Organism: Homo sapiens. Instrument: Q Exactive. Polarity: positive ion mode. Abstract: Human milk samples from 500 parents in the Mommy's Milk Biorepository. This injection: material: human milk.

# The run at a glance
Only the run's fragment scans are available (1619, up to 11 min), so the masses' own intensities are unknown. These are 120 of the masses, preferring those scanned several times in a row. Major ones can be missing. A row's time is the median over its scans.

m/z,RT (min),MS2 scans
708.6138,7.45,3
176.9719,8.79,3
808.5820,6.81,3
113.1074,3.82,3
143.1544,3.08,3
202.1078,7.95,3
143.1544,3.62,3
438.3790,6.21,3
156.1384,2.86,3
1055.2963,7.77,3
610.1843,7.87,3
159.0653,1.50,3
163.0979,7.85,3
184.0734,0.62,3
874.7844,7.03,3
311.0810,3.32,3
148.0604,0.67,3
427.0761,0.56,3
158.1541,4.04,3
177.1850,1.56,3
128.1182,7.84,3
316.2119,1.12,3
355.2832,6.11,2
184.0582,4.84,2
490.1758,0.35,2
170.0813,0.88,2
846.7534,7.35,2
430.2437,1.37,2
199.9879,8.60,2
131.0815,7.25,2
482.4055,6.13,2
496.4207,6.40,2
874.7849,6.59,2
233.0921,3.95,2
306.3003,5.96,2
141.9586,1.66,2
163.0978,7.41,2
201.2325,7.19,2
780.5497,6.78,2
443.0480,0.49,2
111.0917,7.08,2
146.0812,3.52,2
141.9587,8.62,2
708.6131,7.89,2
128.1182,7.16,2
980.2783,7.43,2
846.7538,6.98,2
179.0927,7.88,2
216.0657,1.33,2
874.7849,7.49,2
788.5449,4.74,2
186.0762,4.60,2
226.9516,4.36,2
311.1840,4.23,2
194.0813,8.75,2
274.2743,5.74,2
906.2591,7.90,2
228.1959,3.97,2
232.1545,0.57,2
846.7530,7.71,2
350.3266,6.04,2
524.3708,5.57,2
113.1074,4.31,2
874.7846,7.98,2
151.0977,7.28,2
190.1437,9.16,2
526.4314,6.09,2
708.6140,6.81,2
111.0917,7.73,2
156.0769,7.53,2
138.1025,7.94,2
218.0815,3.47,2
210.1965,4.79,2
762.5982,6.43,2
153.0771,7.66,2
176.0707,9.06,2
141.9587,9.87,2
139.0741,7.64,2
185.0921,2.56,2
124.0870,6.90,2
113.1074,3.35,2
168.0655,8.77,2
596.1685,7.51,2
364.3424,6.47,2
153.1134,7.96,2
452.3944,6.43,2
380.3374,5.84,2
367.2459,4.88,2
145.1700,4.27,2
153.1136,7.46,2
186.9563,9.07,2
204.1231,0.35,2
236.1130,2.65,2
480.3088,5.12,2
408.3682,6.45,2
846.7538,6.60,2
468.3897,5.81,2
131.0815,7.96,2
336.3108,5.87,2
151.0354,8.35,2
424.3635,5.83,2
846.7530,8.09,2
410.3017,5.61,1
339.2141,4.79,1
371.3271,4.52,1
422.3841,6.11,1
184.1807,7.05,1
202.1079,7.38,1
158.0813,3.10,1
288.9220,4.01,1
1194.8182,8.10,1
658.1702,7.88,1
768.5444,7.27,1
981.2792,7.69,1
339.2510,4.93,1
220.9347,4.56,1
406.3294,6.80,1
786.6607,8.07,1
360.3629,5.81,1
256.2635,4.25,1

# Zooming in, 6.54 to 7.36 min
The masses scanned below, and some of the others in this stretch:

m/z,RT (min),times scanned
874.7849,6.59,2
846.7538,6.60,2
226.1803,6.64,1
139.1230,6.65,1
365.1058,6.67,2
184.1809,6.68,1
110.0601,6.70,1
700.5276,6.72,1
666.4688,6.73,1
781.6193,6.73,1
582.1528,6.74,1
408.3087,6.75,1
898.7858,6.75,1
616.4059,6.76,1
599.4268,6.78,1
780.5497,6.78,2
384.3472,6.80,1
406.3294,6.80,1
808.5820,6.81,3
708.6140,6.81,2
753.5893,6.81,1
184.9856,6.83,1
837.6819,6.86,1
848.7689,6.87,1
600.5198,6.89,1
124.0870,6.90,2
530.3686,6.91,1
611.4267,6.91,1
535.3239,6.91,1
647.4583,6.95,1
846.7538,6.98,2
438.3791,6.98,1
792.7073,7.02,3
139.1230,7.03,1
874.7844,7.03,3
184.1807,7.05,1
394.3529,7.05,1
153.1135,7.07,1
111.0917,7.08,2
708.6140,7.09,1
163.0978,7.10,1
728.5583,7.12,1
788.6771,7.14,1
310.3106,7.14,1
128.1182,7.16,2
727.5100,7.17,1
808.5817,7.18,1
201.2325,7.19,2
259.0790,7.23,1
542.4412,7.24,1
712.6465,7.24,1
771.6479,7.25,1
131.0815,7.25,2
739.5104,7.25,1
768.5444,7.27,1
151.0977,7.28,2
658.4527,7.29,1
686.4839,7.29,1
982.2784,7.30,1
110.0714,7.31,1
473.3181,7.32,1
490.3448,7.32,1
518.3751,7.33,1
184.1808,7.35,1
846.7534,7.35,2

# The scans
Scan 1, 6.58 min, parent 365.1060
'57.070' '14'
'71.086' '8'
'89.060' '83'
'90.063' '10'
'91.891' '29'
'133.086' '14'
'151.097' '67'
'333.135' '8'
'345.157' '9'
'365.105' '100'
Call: Tentative composition C12H22NaO11+. A better scan would help confirm this. Confidence 0.70.
Fragment ions:
- m/z 365.105 precursor
- m/z 151.097 C6H15O4+
- m/z 133.086 C6H13O3+
- m/z 89.060 C4H9O2+
- m/z 71.086 C5H11+
- m/z 57.070 C4H9+

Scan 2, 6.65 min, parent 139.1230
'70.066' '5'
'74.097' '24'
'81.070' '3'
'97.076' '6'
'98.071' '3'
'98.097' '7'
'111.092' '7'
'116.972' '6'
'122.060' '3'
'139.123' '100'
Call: Tentative composition C8H15N2+. Confidence 0.88.
Fragment ions:
- m/z 139.123 precursor
- m/z 111.092 C6H11N2+ (C2H4 lost)
- m/z 98.097 C6H12N+ (C2H3N lost)
- m/z 97.076 C5H9N2+ (C3H6 lost)
- m/z 81.070 C6H9+ (C2H6N2 lost)
- m/z 74.097 C4H12N+ (C4H3N lost)
- m/z 70.066 C4H8N+ (C4H7N lost)

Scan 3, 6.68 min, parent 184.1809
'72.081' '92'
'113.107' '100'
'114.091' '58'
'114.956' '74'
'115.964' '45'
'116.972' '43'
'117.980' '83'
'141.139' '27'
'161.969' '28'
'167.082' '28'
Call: Tentative composition C10H22N3+. Much of the strong signal is not assigned to this ion.

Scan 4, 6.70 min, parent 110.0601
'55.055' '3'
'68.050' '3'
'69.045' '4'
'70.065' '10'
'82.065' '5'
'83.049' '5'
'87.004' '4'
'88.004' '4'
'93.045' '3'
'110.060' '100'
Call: Tentative composition C6H8NO+. Confidence 0.82.
Fragment ions:
- m/z 110.060 precursor
- m/z 83.049 C5H7O+ (HCN lost)
- m/z 82.065 C5H8N+ (CO lost)
- m/z 68.050 C4H6N+ (C2H2O lost)
- m/z 55.055 C4H7+ (C2HNO lost)

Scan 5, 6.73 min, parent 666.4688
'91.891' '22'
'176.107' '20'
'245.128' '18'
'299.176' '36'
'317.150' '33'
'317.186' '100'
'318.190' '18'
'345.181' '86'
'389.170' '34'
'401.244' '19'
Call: Tentative composition C36H64N3O8+. Confidence 0.63.
Fragment ions:
- m/z 345.181 C19H25N2O4+
- m/z 317.186 C18H25N2O3+
- m/z 317.150 C17H21N2O4+
- m/z 299.176 C18H23N2O2+
- m/z 245.128 C14H17N2O2+
- m/z 176.107 C11H14NO+

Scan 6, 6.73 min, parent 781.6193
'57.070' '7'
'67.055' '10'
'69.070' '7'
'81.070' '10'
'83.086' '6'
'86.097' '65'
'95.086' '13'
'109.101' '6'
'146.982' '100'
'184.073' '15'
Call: By mass alone: 109.101 C8H13+, 95.086 C7H11+, 86.097 C5H12N+, 83.086 C6H11+, 81.070 C6H9+, 69.070 C5H9+, 67.055 C5H7+, 57.070 C4H9+.

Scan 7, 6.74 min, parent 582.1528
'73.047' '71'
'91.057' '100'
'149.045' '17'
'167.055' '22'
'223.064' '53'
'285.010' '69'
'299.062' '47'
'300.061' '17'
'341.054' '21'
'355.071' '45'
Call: Likely siloxane background ion. Confidence 0.95.

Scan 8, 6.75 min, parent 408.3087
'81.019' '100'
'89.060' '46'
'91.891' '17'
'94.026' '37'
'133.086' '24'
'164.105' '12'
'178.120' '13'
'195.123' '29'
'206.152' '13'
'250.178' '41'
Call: By mass alone: 133.086 C6H13O3+, 89.060 C4H9O2+. Possible markers: 133.086 (polyethylene glycol unit), 89.060 (polyethylene glycol unit).

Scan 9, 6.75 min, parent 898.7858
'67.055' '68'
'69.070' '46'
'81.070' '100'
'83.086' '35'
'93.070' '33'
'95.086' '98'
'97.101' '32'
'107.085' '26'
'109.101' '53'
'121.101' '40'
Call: Tentative composition C57H104NO6+.
Fragment ions:
- m/z 121.101 C9H13+
- m/z 109.101 C8H13+
- m/z 107.085 C8H11+
- m/z 97.101 C7H13+
- m/z 95.086 C7H11+
- m/z 93.070 C7H9+
- m/z 83.086 C6H11+
- m/z 81.070 C6H9+
- m/z 69.070 C5H9+
- m/z 67.055 C5H7+

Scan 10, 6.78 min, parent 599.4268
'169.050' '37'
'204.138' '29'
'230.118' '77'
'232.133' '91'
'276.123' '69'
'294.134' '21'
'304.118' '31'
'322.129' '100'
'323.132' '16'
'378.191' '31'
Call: By mass alone: 169.050 C8H9O4+.

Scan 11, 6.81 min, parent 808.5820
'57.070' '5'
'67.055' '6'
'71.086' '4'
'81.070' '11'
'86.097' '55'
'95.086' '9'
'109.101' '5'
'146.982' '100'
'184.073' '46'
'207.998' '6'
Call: Tentative composition C44H84NNaO8P+. Confidence 0.52.
Fragment ions:
- m/z 207.998 C3H8NNaO6P+
- m/z 146.982 C2H5NaO4P+
- m/z 109.101 C8H13+
- m/z 95.086 C7H11+
- m/z 86.097 C5H12N+
- m/z 81.070 C6H9+
- m/z 71.086 C5H11+
- m/z 67.055 C5H7+
- m/z 57.070 C4H9+

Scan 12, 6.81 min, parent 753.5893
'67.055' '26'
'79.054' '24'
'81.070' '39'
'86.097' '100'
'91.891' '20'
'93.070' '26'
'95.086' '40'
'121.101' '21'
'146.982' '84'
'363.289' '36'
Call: Likely the lipid SM 36:1;O2 (C41H83N2O6P, [M+Na]+). A better scan would help confirm this. Confidence 0.81.
Fragment ions:
- m/z 146.982 C2H5NaO4P+
- m/z 121.101 C9H13+
- m/z 95.086 C7H11+
- m/z 93.070 C7H9+
- m/z 86.097 C5H12N+
- m/z 81.070 C6H9+
- m/z 79.054 C6H7+
- m/z 67.055 C5H7+

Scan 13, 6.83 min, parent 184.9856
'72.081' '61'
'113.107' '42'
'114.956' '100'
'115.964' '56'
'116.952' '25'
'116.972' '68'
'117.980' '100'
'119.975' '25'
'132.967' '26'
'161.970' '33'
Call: Likely inorganic or metal-containing ion. A better scan would help confirm this. Confidence 0.78.

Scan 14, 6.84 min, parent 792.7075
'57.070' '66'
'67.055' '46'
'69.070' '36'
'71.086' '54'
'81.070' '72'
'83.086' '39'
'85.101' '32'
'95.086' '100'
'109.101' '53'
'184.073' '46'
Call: By mass alone: 109.101 C8H13+, 95.086 C7H11+, 85.101 C6H13+, 83.086 C6H11+, 81.070 C6H9+, 71.086 C5H11+, 69.070 C5H9+, 67.055 C5H7+, 57.070 C4H9+.

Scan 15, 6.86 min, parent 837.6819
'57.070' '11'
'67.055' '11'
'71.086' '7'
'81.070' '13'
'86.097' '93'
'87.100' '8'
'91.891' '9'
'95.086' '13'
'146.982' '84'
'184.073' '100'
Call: By mass alone: 95.086 C7H11+, 86.097 C5H12N+, 81.070 C6H9+, 71.086 C5H11+, 67.055 C5H7+, 57.070 C4H9+.

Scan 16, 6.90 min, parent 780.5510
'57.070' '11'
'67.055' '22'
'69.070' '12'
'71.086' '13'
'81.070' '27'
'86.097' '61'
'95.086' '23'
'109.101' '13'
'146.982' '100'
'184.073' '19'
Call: Ion formula C42H80NNaO8P+; adduct and structure open. Confidence 0.92. Likely class: Glycerophospholipids.
Fragment ions:
- m/z 146.982 C2H5NaO4P+
- m/z 109.101 C8H13+
- m/z 95.086 C7H11+
- m/z 86.097 C5H12N+
- m/z 81.070 C6H9+
- m/z 71.086 C5H11+
- m/z 69.070 C5H9+
- m/z 67.055 C5H7+
- m/z 57.070 C4H9+

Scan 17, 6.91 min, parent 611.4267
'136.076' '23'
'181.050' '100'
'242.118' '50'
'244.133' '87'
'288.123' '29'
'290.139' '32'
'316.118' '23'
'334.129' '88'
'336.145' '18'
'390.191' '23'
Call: By mass alone: 136.076 C8H10NO+. Possible markers: 136.076 (tyrosine immonium).

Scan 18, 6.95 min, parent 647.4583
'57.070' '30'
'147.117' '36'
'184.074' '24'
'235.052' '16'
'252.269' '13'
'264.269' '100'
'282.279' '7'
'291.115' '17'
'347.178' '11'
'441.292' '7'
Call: Ion formula C42H64O3P+; adduct and structure open. A better scan would help confirm this. Much of the strong signal is not assigned to this ion.

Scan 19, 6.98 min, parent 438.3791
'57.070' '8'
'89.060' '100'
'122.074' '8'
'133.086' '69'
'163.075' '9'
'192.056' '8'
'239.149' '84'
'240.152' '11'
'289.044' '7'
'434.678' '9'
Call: C23H52NO6+; most likely C23H48O6 as [M+NH4]+. No structure assigned. Confidence 0.87. Likely class: Organooxygen compounds.
Structure candidates for C23H48O6 [M+NH4]+, most likely first:
- 2-[2-[2-[2-(2-tridecoxyethoxy)ethoxy]ethoxy]ethoxy]ethanol, CCCCCCCCCCCCCOCCOCCOCCOCCOCCO 13%
- CCCCCCCCCCCC(C)OCCOCCOCCOCCOCCO (in silico) 8%
- CCCCCCCC(CCCCC)OCCOCCOCCOCCOCCO 3%
- other 76%
Fragment ions:
- m/z 239.149 C10H23O6+
- m/z 57.070 C4H9+

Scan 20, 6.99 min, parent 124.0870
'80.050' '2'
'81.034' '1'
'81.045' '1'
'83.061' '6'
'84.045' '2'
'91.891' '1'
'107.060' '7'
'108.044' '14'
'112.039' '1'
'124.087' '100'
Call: Ion formula C6H10N3+; adduct and structure open.

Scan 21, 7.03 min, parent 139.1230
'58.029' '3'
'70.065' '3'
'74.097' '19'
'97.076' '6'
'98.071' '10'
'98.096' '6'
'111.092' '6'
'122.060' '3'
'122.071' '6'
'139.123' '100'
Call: Tentative composition C8H15N2+. Confidence 0.87.
Fragment ions:
- m/z 139.123 precursor
- m/z 111.092 C6H11N2+ (C2H4 lost)
- m/z 98.096 C6H12N+ (C2H3N lost)
- m/z 97.076 C5H9N2+ (C3H6 lost)
- m/z 74.097 C4H12N+ (C4H3N lost)
- m/z 70.065 C4H8N+ (C4H7N lost)

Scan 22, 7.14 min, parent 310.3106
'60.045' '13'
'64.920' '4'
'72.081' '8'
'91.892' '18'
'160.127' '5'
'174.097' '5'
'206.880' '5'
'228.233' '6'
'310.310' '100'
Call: C20H40NO+; most likely C20H39NO as [M+H]+. No structure assigned.

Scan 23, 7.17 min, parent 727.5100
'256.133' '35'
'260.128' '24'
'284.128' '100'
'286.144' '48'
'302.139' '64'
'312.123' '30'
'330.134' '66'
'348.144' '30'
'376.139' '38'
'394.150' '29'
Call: Ranked ion formulas (unconfirmed): C39H71N2O10+, score 0.52. If C39H71N2O10+: assigned product ions: 394.150 C19H24NO8+, 376.139 C19H22NO7+, 348.144 C18H22NO6+, 330.134 C18H20NO5+, 312.123 C18H18NO4+, 302.139 C17H20NO4+, 286.144 C17H20NO3+, 284.128 C17H18NO3+, 260.128 C15H18NO3+, 256.133 C16H18NO2+.

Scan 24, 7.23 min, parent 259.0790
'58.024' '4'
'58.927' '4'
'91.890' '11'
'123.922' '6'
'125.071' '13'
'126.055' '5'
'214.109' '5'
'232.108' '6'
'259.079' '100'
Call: Ion formula C9H16NaO7+; adduct and structure open. Another ion of the same compound would help confirm this.

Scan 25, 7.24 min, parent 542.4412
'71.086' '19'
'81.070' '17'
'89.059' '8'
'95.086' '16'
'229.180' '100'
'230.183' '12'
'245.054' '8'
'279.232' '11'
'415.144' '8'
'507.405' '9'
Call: C31H60NO6+; most likely C31H56O6 as [M+NH4]+. No structure assigned. Confidence 0.94. Likely class: Glycerolipids.
Fragment ions:
- m/z 507.405 C31H55O5+ (H2O + NH3 lost)
- m/z 279.232 C18H31O2+
- m/z 229.180 C13H25O3+
- m/z 95.086 C7H11+
- m/z 81.070 C6H9+
- m/z 71.086 C5H11+

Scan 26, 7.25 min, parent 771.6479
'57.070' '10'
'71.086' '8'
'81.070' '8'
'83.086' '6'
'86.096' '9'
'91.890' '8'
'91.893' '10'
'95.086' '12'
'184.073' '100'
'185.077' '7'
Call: By mass alone: 95.086 C7H11+, 86.096 C5H12N+, 83.086 C6H11+, 81.070 C6H9+, 71.086 C5H11+, 57.070 C4H9+.

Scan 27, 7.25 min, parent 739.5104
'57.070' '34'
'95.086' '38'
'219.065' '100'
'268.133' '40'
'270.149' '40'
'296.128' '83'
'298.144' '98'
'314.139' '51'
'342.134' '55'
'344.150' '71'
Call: By mass alone: 95.086 C7H11+, 57.070 C4H9+.

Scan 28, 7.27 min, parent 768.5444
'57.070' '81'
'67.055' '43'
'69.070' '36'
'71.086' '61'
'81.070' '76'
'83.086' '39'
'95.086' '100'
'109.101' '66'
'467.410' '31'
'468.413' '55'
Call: By mass alone: 109.101 C8H13+, 95.086 C7H11+, 83.086 C6H11+, 81.070 C6H9+, 71.086 C5H11+, 69.070 C5H9+, 67.055 C5H7+.

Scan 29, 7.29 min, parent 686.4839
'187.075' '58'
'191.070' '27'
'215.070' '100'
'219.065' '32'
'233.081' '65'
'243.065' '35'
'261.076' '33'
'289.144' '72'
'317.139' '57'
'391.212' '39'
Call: Tentative composition C37H68NO10+. A better scan would help confirm this. Confidence 0.71.
Fragment ions:
- m/z 317.139 C18H21O5+
- m/z 289.144 C17H21O4+
- m/z 261.076 C14H13O5+
- m/z 243.065 C14H11O4+
- m/z 233.081 C13H13O4+
- m/z 219.065 C12H11O4+
- m/z 215.070 C13H11O3+
- m/z 191.070 C11H11O3+
- m/z 187.075 C12H11O2+

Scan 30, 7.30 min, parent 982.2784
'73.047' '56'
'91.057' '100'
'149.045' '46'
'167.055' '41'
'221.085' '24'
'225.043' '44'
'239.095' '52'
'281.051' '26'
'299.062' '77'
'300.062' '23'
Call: By mass alone: 149.045 C5H9O5+.

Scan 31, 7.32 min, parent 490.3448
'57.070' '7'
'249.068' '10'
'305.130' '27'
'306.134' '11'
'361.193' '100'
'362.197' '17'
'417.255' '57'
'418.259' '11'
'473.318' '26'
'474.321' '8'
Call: Tentative composition C29H49NO3P+. Confidence 0.77. Likely class: Benzene and substituted derivatives. A better scan would help confirm this.
Structure candidates for C29H45O3P [M+NH4]+, most likely first:
- bis(2,4-ditert-butylphenyl) methyl phosphite, COP(Oc1ccc(C(C)(C)C)cc1C(C)(C)C)Oc1ccc(C(C)(C)C)cc1C(C)(C)C 29%
- CC(C)(C)c1ccc(OP(C)(=O)Oc2ccc(C(C)(C)C)cc2C(C)(C)C)c(C(C)(C)C)c1 8%
- other 63%
Fragment ions:
- m/z 473.318 C29H46O3P+ (NH3 lost)
- m/z 417.255 C25H38O3P+ (C4H11N lost)
- m/z 361.193 C21H30O3P+
- m/z 305.130 C17H22O3P+
- m/z 249.068 C13H14O3P+
- m/z 57.070 C4H9+

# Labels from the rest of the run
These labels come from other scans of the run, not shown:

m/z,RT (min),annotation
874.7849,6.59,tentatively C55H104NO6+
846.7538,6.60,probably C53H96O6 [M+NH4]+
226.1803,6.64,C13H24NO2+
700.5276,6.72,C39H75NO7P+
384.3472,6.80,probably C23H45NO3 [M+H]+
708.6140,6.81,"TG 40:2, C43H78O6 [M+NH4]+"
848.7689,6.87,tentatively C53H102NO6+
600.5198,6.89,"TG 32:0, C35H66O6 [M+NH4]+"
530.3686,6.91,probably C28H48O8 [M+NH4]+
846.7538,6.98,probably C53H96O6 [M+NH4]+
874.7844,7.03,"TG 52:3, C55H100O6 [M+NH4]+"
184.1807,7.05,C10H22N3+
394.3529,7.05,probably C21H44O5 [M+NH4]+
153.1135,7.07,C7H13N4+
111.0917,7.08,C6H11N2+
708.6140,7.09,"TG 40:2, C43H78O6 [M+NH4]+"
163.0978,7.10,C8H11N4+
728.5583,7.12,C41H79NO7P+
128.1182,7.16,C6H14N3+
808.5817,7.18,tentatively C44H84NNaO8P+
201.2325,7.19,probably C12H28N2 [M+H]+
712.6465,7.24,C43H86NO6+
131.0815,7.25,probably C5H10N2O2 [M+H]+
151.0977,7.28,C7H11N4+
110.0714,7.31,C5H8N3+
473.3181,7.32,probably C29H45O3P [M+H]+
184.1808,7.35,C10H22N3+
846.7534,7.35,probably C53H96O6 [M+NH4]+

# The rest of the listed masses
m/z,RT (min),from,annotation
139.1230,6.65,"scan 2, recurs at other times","tentatively C8H15N2+ (perhaps background, or a peak's tail)"
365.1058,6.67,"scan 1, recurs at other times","tentatively C12H22NaO11+ (perhaps background, or a peak's tail)"
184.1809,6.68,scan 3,tentatively C10H22N3+ (the spectrum may be mixed)
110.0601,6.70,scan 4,tentatively C6H8NO+
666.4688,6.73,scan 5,tentatively C36H64N3O8+
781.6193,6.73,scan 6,unknown
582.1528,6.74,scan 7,probably a siloxane background ion
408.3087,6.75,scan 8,unknown
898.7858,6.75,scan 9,tentatively C57H104NO6+
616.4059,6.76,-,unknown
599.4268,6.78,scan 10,unknown
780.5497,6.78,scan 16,C42H80NNaO8P+
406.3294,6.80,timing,probably [M+Na]+ of the molecule that gives 384.3472 (C23H45NO3)
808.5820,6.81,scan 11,tentatively C44H84NNaO8P+
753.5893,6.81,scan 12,"likely SM 36:1;O2, C41H83N2O6P [M+Na]+"
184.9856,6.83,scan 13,probably an inorganic or metal-containing ion
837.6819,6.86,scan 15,unknown
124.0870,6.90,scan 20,probably C6H10N3+
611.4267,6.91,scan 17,unknown
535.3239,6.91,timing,probably [M+Na]+ of the molecule that gives 530.3686 (C28H48O8)
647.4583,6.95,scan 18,probably C42H64O3P+ (the spectrum may be mixed)
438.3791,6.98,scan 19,probably C23H48O6 [M+NH4]+
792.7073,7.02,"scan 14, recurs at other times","unknown (perhaps background, or a peak's tail)"
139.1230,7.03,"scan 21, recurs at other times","tentatively C8H15N2+ (perhaps background, or a peak's tail)"
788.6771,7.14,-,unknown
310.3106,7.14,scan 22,probably C20H39NO [M+H]+
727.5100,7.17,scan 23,unknown
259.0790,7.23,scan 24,probably C9H16NaO7+
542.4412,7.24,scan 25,probably C31H56O6 [M+NH4]+
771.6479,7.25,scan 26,unknown
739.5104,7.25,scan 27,unknown
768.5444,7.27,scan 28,unknown
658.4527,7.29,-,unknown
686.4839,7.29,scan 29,tentatively C37H68NO10+
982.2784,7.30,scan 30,unknown
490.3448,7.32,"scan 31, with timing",probably [M+NH4]+ of the molecule that gives 473.3181 (C29H45O3P)
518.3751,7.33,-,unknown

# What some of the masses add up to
- At 6.80 min, 2 masses probably come from one molecule, C23H45NO3: 384.3472 [M+H]+ and 406.3294 [M+Na]+.
- At 6.91 min, 2 masses probably come from one molecule, C28H48O8: 530.3686 [M+NH4]+ and 535.3239 [M+Na]+.
- At 7.32 min, 2 masses probably come from one molecule, C29H45O3P: 473.3181 [M+H]+ and 490.3448 [M+NH4]+.